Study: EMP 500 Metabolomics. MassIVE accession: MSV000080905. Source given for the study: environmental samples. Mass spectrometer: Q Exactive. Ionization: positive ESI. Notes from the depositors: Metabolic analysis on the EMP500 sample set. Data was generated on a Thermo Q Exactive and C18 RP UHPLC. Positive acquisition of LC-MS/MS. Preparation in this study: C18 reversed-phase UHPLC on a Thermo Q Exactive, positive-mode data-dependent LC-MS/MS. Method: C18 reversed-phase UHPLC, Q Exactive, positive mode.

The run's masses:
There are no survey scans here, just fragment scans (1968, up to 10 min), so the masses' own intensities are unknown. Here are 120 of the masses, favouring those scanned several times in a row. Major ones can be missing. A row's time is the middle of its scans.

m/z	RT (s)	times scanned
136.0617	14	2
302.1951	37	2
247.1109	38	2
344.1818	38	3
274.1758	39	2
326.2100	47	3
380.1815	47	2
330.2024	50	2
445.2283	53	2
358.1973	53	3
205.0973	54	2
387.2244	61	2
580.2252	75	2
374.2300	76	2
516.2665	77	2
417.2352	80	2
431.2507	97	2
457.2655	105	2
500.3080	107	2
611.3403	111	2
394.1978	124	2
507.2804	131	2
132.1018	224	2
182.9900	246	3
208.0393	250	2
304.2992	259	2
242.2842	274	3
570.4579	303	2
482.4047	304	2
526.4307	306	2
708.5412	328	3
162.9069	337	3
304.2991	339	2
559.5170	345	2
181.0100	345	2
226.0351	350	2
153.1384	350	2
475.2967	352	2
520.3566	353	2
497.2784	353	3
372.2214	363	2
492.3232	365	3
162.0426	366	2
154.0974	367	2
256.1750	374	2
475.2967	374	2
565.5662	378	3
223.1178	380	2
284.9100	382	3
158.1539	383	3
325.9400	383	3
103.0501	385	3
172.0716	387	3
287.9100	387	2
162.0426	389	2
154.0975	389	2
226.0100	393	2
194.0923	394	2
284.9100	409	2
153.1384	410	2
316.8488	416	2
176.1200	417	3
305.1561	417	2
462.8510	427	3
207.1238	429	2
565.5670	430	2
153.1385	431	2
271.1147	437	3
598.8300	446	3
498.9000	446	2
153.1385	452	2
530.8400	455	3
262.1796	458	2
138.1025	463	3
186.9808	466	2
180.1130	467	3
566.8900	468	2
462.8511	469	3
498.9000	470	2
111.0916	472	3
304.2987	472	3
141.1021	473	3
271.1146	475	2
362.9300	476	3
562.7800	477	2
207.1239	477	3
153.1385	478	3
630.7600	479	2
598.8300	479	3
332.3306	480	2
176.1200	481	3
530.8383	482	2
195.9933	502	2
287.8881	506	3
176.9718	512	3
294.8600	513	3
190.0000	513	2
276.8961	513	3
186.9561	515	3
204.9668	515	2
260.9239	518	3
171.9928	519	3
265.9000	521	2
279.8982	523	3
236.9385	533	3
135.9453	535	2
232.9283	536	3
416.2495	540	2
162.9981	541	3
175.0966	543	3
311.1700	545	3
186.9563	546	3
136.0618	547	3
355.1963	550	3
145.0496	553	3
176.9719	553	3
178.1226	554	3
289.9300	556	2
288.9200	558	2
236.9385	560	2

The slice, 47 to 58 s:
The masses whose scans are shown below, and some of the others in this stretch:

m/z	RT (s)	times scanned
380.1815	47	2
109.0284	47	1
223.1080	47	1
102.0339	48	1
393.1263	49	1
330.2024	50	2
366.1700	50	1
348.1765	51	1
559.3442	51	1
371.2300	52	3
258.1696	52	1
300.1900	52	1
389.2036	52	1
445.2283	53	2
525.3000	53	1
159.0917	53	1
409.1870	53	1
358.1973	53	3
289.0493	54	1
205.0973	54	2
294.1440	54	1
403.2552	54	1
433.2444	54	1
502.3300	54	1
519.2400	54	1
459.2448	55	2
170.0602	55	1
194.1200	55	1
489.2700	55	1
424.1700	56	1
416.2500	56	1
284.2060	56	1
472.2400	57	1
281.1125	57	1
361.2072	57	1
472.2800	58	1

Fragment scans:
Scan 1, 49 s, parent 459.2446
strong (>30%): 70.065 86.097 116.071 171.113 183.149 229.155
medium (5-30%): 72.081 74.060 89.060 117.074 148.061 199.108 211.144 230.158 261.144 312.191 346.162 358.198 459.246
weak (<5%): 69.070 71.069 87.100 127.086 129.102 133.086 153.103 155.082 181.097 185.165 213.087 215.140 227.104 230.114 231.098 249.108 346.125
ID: Likely formula C20H34N4O8 ([M+H]+, ion C20H35N4O8+). Confidence 0.99. Class: Polypeptides.
Annotated peaks:
  459.246: precursor
  358.198: C16H28N3O6+ (loss of C4H7NO2)
  346.162: C14H24N3O7+ (loss of C6H11NO)
  312.191: C15H26N3O4+ (loss of C5H9NO4)
  261.144: C11H21N2O5+ (loss of C9H14N2O3)
  249.108: C9H17N2O6+
  229.155: C11H21N2O3+
  211.144: C11H19N2O2+
  199.108: C9H15N2O3+
  183.149: C10H19N2O+
  171.113: C8H15N2O2+
  148.061: C5H10NO4+
  116.071: C5H10NO2+
  89.060: C4H9O2+
  86.097: C5H12N+
  74.060: C3H8NO+
  72.081: C4H10N+
  70.065: C4H8N+

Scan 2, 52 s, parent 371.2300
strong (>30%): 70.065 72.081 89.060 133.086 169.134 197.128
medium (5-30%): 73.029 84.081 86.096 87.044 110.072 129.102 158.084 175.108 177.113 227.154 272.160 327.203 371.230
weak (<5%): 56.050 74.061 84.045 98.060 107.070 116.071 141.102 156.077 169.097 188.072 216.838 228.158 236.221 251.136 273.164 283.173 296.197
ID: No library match. No formula scored well. Small ions: 89.060 C4H9O2+, 87.044 C4H7O2+, 86.096 C5H12N+, 84.081 C5H10N+, 73.029 C3H5O2+, 72.081 C4H10N+, 70.065 C4H8N+.

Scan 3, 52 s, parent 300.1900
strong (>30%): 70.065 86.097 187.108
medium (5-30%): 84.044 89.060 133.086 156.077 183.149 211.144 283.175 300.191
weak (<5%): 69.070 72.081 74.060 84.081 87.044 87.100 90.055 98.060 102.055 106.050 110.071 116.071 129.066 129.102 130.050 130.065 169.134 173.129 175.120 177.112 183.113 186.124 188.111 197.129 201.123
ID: Likely formula C14H25N3O4 ([M+H]+, ion C14H26N3O4+). Confidence 0.97.
Chance of each structure for C14H25N3O4 [M+H]+:
  Ile-Pro-Ala, CCC(C)C(N)C(=O)N1CCCC1C(=O)NC(C)C(=O)O 0.16
  Leu-Pro-Ala, CC(C)CC(N)C(=O)N1CCCC1C(=O)NC(C)C(=O)O 0.11
  other 0.73
Annotated peaks:
  300.191: precursor
  211.144: C11H19N2O2+ (loss of C3H7NO2)
  197.129: C10H17N2O2+ (loss of C4H9NO2)
  187.108: C8H15N2O3+ (loss of C6H11NO)
  183.149: C10H19N2O+ (loss of C4H7NO3)
  183.113: C9H15N2O2+ (loss of C5H11NO2)
  156.077: C6H10N3O2+ (loss of C8H16O2)
  116.071: C5H10NO2+ (loss of C9H16N2O2)
  110.071: C5H8N3+ (loss of C9H18O4)
  86.097: C5H12N+
  84.044: C4H6NO+
  70.065: C4H8N+

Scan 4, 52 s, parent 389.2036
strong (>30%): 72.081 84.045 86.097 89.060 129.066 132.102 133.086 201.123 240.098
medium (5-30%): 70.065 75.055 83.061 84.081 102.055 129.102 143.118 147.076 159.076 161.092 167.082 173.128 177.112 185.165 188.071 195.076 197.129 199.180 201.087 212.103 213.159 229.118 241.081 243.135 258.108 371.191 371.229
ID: Likely formula C16H28N4O7 ([M+H]+, ion C16H29N4O7+). Confidence 0.80.
Annotated peaks:
  371.191: C16H27N4O6+ (loss of H2O)
  258.108: C10H16N3O5+ (loss of C6H13NO2)
  243.135: C11H19N2O4+ (loss of C5H10N2O3)
  241.081: C10H13N2O5+ (loss of C6H16N2O2)
  240.098: C10H14N3O4+ (loss of C6H15NO3)
  229.118: C10H17N2O4+ (loss of C6H12N2O3)
  213.159: C11H21N2O2+ (loss of C5H8N2O5)
  212.103: C9H14N3O3+ (loss of C7H15NO4)
  201.123: C9H17N2O3+ (loss of C7H12N2O4)
  201.087: C8H13N2O4+ (loss of C8H16N2O3)
  199.180: C11H23N2O+ (loss of C5H6N2O6)
  197.129: C10H17N2O2+ (loss of C6H12N2O5)
  195.076: C9H11N2O3+ (loss of C7H18N2O4)
  188.071: C11H10NO2+
  185.165: C10H21N2O+
  177.112: C8H17O4+
  173.128: C8H17N2O2+
  167.082: C8H11N2O2+
  161.092: C6H13N2O3+
  159.076: C6H11N2O3+
  147.076: C5H11N2O3+
  143.118: C7H15N2O+
  133.086: C6H13O3+
  132.102: C6H14NO2+
  129.102: C6H13N2O+
  129.066: C5H9N2O2+
  102.055: C4H8NO2+
  89.060: C4H9O2+
  86.097: C5H12N+
  84.081: C5H10N+
  84.045: C4H6NO+
  83.061: C4H7N2+
  75.055: C2H7N2O+
  72.081: C4H10N+
  70.065: C4H8N+

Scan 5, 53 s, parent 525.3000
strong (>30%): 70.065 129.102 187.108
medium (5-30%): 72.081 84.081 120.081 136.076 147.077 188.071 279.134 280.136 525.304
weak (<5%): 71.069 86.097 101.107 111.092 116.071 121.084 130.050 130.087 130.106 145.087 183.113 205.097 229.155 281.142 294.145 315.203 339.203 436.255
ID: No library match. Candidate ion formulas, none certain: C27H45N2O6S+ 0.10. Small ions: 120.081 C8H10N+, 84.081 C5H10N+, 72.081 C4H10N+, 70.065 C4H8N+.

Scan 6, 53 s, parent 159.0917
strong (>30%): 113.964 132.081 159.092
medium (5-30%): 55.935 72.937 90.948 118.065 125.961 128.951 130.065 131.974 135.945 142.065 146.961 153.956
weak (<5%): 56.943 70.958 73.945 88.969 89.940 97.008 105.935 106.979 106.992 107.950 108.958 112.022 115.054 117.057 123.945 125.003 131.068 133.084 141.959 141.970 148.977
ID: The ion is C10H11N2+.

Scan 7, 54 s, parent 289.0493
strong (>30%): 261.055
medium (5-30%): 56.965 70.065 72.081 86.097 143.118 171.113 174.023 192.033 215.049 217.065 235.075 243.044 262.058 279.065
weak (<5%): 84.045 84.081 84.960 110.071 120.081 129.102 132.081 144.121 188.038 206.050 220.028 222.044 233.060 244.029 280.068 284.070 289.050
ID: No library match. Candidate ion formulas, none certain: C10H13N2O6S+ 0.36; C12H15Cl2N2O2+ 0.26. Mass differences fit CO to 261.055. Small ions: 86.097 C5H12N+, 72.081 C4H10N+, 70.065 C4H8N+.

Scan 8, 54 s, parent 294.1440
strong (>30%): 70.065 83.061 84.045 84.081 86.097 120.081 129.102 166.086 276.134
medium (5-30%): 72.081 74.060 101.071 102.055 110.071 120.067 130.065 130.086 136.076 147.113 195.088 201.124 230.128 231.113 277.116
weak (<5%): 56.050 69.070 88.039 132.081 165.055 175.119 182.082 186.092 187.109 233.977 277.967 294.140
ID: [M+H]+ of C14H19N3O4; a weak lead is Gln-Phe, NC(=O)CCC(N)C(=O)NC(Cc1ccccc1)C(=O)O or something close to it. Confidence 0.52. Class: Carboxylic acids and derivatives.
Chance of each structure for C14H19N3O4 [M+H]+:
  Gln-Phe, NC(=O)CCC(N)C(=O)NC(Cc1ccccc1)C(=O)O 0.42
  Phe-Gln, NC(=O)CCC(NC(=O)C(N)Cc1ccccc1)C(=O)O 0.03
  other 0.55
Annotated peaks:
  276.134: C14H18N3O3+ (loss of H2O)
  231.113: C13H15N2O2+ (loss of CH5NO2)
  230.128: C13H16N3O+ (loss of CH2O2 + H2O)
  201.124: C9H17N2O3+ (loss of C5H3NO)
  186.092: C12H12NO+ (loss of C2H8N2O3)
  166.086: C9H12NO2+ (loss of C5H8N2O2)
  165.055: C9H9O3+ (loss of C5H11N3O)
  147.113: C6H15N2O2+ (loss of C8H5NO2)
  136.076: C8H10NO+ (loss of C6H10N2O3)
  132.081: C9H10N+ (loss of C5H10N2O4)
  130.086: C6H12NO2+ (loss of C8H8N2O2)
  130.065: C9H8N+ (loss of C5H12N2O4)
  129.102: C6H13N2O+ (loss of C8H7NO3)
  120.081: C8H10N+ (loss of C6H10N2O4)
  110.071: C5H8N3+ (loss of C9H12O4)
  102.055: C4H8NO2+ (loss of C10H12N2O2)
  101.071: C4H9N2O+ (loss of C10H11NO3)
  86.097: C5H12N+
  84.081: C5H10N+
  84.045: C4H6NO+
  83.061: C4H7N2+
  74.060: C3H8NO+
  72.081: C4H10N+
  70.065: C4H8N+
  69.070: C5H9+
  56.050: C3H6N+

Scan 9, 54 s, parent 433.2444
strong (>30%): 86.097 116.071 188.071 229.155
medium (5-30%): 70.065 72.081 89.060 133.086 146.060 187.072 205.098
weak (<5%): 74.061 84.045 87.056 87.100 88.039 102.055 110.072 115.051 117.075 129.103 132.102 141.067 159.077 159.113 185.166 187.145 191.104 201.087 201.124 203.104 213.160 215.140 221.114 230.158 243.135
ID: Best ion formula, uncertain: C22H33N4O5+. This spectrum alone may not be enough to confirm it. Confidence 0.67.
Annotated peaks:
  229.155: C11H21N2O3+
  205.098: C11H13N2O2+
  188.071: C11H10NO2+
  187.072: C7H11N2O4+
  185.166: C10H21N2O+
  146.060: C9H8NO+
  116.071: C5H10NO2+
  102.055: C4H8NO2+
  86.097: C5H12N+
  72.081: C4H10N+
  70.065: C4H8N+

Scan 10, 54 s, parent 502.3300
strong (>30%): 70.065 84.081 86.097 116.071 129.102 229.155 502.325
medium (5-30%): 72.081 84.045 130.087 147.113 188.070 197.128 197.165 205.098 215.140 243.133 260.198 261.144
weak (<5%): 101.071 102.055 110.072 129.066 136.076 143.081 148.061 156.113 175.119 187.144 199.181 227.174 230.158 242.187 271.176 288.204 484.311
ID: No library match. No formula scored well. Small ions: 147.113 C6H15N2O2+, 130.087 C6H12NO2+, 116.071 C5H10NO2+, 86.097 C5H12N+, 84.081 C5H10N+, 84.045 C4H6NO+, 72.081 C4H10N+, 70.065 C4H8N+.

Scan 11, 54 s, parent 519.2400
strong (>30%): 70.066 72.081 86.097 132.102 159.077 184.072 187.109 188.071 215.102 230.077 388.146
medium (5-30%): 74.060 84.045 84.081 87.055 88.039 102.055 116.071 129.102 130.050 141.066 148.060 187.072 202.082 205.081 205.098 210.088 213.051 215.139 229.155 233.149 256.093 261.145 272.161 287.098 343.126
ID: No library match. No formula scored well. Small ions: 141.066 C6H9N2O2+, 132.102 C6H14NO2+, 130.050 C5H8NO3+, 116.071 C5H10NO2+, 102.055 C4H8NO2+, 88.039 C3H6NO2+, 87.055 C3H7N2O+, 86.097 C5H12N+, 84.081 C5H10N+, 84.045 C4H6NO+, 74.060 C3H8NO+, 72.081 C4H10N+, 70.066 C4H8N+.

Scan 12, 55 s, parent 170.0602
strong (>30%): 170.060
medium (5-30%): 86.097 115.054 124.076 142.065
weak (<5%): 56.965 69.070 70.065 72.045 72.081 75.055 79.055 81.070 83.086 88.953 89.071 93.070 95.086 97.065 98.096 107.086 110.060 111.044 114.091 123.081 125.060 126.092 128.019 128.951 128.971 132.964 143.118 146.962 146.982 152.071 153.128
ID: Best ion formula, uncertain: C11H8NO+.

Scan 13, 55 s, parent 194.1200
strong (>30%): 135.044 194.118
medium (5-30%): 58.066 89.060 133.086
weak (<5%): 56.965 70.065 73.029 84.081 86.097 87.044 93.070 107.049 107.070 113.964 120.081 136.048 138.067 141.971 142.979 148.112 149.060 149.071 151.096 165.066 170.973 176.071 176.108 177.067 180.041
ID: Likely formula C11H15NO2 ([M+H]+, ion C11H16NO2+). Confidence 0.82.
Chance of each structure for C11H15NO2 [M+H]+:
  Butyl 4-aminobenzoate, CCCCOC(=O)c1ccc(N)cc1 0.20
  pentyl pyridine-4-carboxylate, CCCCCOC(=O)c1ccncc1 0.04
  other 0.76
Annotated peaks:
  194.118: precursor
  148.112: C10H14N+ (loss of CH2O2)
  135.044: C8H7O2+ (loss of C3H9N)
  107.049: C7H7O+ (loss of C4H9NO)
  87.044: C4H7O2+ (loss of C7H9N)
  70.065: C4H8N+ (loss of C7H8O2)
  58.066: C3H8N+ (loss of C8H8O2)

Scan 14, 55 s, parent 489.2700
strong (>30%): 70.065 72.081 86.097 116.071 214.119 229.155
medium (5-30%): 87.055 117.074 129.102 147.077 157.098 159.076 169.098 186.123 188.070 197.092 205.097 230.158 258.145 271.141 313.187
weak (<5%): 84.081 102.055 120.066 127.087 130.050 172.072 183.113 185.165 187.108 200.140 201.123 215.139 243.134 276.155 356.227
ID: Best ion formula, uncertain: C25H37N4O6+. Confidence 0.57.
Annotated peaks:
  313.187: C14H25N4O4+ (loss of C11H12O2)
  276.155: C11H22N3O5+
  271.141: C11H19N4O4+
  258.145: C11H20N3O4+
  243.134: C11H19N2O4+
  229.155: C11H21N2O3+
  214.119: C9H16N3O3+
  205.097: C11H13N2O2+
  197.092: C9H13N2O3+
  188.070: C11H10NO2+
  186.123: C8H16N3O2+
  183.113: C9H15N2O2+
  169.098: C8H13N2O2+
  159.076: C6H11N2O3+
  157.098: C7H13N2O2+
  147.077: C5H11N2O3+
  130.050: C5H8NO3+
  129.102: C6H13N2O+
  116.071: C5H10NO2+
  87.055: C3H7N2O+
  86.097: C5H12N+
  72.081: C4H10N+
  70.065: C4H8N+

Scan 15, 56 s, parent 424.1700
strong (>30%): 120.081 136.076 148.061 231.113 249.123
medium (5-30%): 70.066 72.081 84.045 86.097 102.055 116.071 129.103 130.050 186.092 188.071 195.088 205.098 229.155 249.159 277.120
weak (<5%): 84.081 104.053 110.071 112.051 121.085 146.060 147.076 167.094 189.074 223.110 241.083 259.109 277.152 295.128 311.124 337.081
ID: [M+H]+ of C19H25N3O8; a weak lead is Phe-Glu-Glu, NC(Cc1ccccc1)C(=O)NC(CCC(=O)O)C(=O)NC(CCC(=O)O)C(=O)O or something close to it. Confidence 0.52.
Chance of each structure for C19H25N3O8 [M+H]+:
  Phe-Glu-Glu, NC(Cc1ccccc1)C(=O)NC(CCC(=O)O)C(=O)NC(CCC(=O)O)C(=O)O 0.39
  Glu-Phe-Glu, NC(CCC(=O)O)C(=O)NC(Cc1ccccc1)C(=O)NC(CCC(=O)O)C(=O)O 0.09
  other 0.52
Annotated peaks:
  277.120: C14H17N2O4+ (loss of C5H9NO4)
  249.159: C14H21N2O2+ (loss of C5H5NO6)
  249.123: C13H17N2O3+ (loss of C6H9NO5)
  231.113: C13H15N2O2+ (loss of C6H11NO6)
  229.155: C11H21N2O3+ (loss of C8H5NO5)
  205.098: C11H13N2O2+
  188.071: C11H10NO2+
  186.092: C12H12NO+
  148.061: C5H10NO4+
  136.076: C8H10NO+
  130.050: C5H8NO3+
  129.103: C6H13N2O+
  120.081: C8H10N+
  116.071: C5H10NO2+
  110.071: C5H8N3+
  102.055: C4H8NO2+
  86.097: C5H12N+
  84.045: C4H6NO+
  72.081: C4H10N+
  70.066: C4H8N+

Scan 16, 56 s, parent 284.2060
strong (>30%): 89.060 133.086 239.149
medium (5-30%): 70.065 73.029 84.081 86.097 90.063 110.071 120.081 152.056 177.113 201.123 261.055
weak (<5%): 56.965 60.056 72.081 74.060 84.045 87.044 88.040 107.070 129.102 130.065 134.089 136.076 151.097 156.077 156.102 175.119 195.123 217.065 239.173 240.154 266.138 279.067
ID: Likely formula C12H26O6 ([M+NH4]+, ion C12H30NO6+). Confidence 0.88. Class: Organooxygen compounds.
Chance of each structure for C12H26O6 [M+NH4]+:
  3,6,9,12,15-Pentaoxaheptadecan-1-ol, CCOCCOCCOCCOCCOCCO 0.53
  other 0.47
Annotated peaks:
  239.149: C10H23O6+ (loss of C2H7N)
  133.086: C6H13O3+
  89.060: C4H9O2+
  73.029: C3H5O2+

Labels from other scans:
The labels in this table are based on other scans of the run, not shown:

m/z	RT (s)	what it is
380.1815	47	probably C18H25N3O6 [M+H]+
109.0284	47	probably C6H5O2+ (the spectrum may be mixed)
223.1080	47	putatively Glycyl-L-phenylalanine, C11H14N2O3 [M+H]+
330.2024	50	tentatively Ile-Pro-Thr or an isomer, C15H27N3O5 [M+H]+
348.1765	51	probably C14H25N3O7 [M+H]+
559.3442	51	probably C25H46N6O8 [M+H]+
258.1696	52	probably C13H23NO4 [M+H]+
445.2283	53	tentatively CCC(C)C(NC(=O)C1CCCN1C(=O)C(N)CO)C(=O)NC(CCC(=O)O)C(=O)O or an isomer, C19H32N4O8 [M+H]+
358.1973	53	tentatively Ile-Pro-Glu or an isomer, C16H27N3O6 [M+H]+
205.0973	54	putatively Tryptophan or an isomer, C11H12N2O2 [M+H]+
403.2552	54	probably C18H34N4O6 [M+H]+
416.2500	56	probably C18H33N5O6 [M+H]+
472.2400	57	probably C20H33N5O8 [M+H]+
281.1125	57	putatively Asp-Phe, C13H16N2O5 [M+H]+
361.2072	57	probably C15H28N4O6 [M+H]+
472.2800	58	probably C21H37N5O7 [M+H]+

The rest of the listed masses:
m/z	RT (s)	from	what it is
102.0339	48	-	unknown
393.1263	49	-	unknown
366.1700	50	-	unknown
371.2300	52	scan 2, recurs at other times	unknown (perhaps background, or a peak's tail)
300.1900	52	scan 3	probably C14H25N3O4 [M+H]+
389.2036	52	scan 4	probably C16H28N4O7 [M+H]+
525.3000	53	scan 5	unknown
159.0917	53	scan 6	probably C10H11N2+
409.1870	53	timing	probably [2M+H]+ of the molecule that gives 205.0973 (putatively Tryptophan or an isomer)
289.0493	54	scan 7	unknown
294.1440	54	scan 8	tentatively Gln-Phe or an isomer, C14H19N3O4 [M+H]+
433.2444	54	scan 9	tentatively C22H33N4O5+
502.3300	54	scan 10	unknown
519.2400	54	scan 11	unknown
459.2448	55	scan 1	probably C20H34N4O8 [M+H]+
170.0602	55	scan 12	tentatively C11H8NO+
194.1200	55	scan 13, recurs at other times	probably C11H15NO2 [M+H]+ (perhaps background, or a peak's tail)
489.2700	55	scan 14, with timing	tentatively C25H37N4O6+, though it may just be [M+NH4]+ of the molecule that gives 472.2400 (C20H33N5O8)
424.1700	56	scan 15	tentatively Phe-Glu-Glu or an isomer, C19H25N3O8 [M+H]+
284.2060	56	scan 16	probably C12H26O6 [M+NH4]+

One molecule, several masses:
- At 54 s, 2 masses probably come from one molecule, putatively Tryptophan or an isomer (C11H12N2O2): 205.0973 [M+H]+ and 409.1870 [2M+H]+.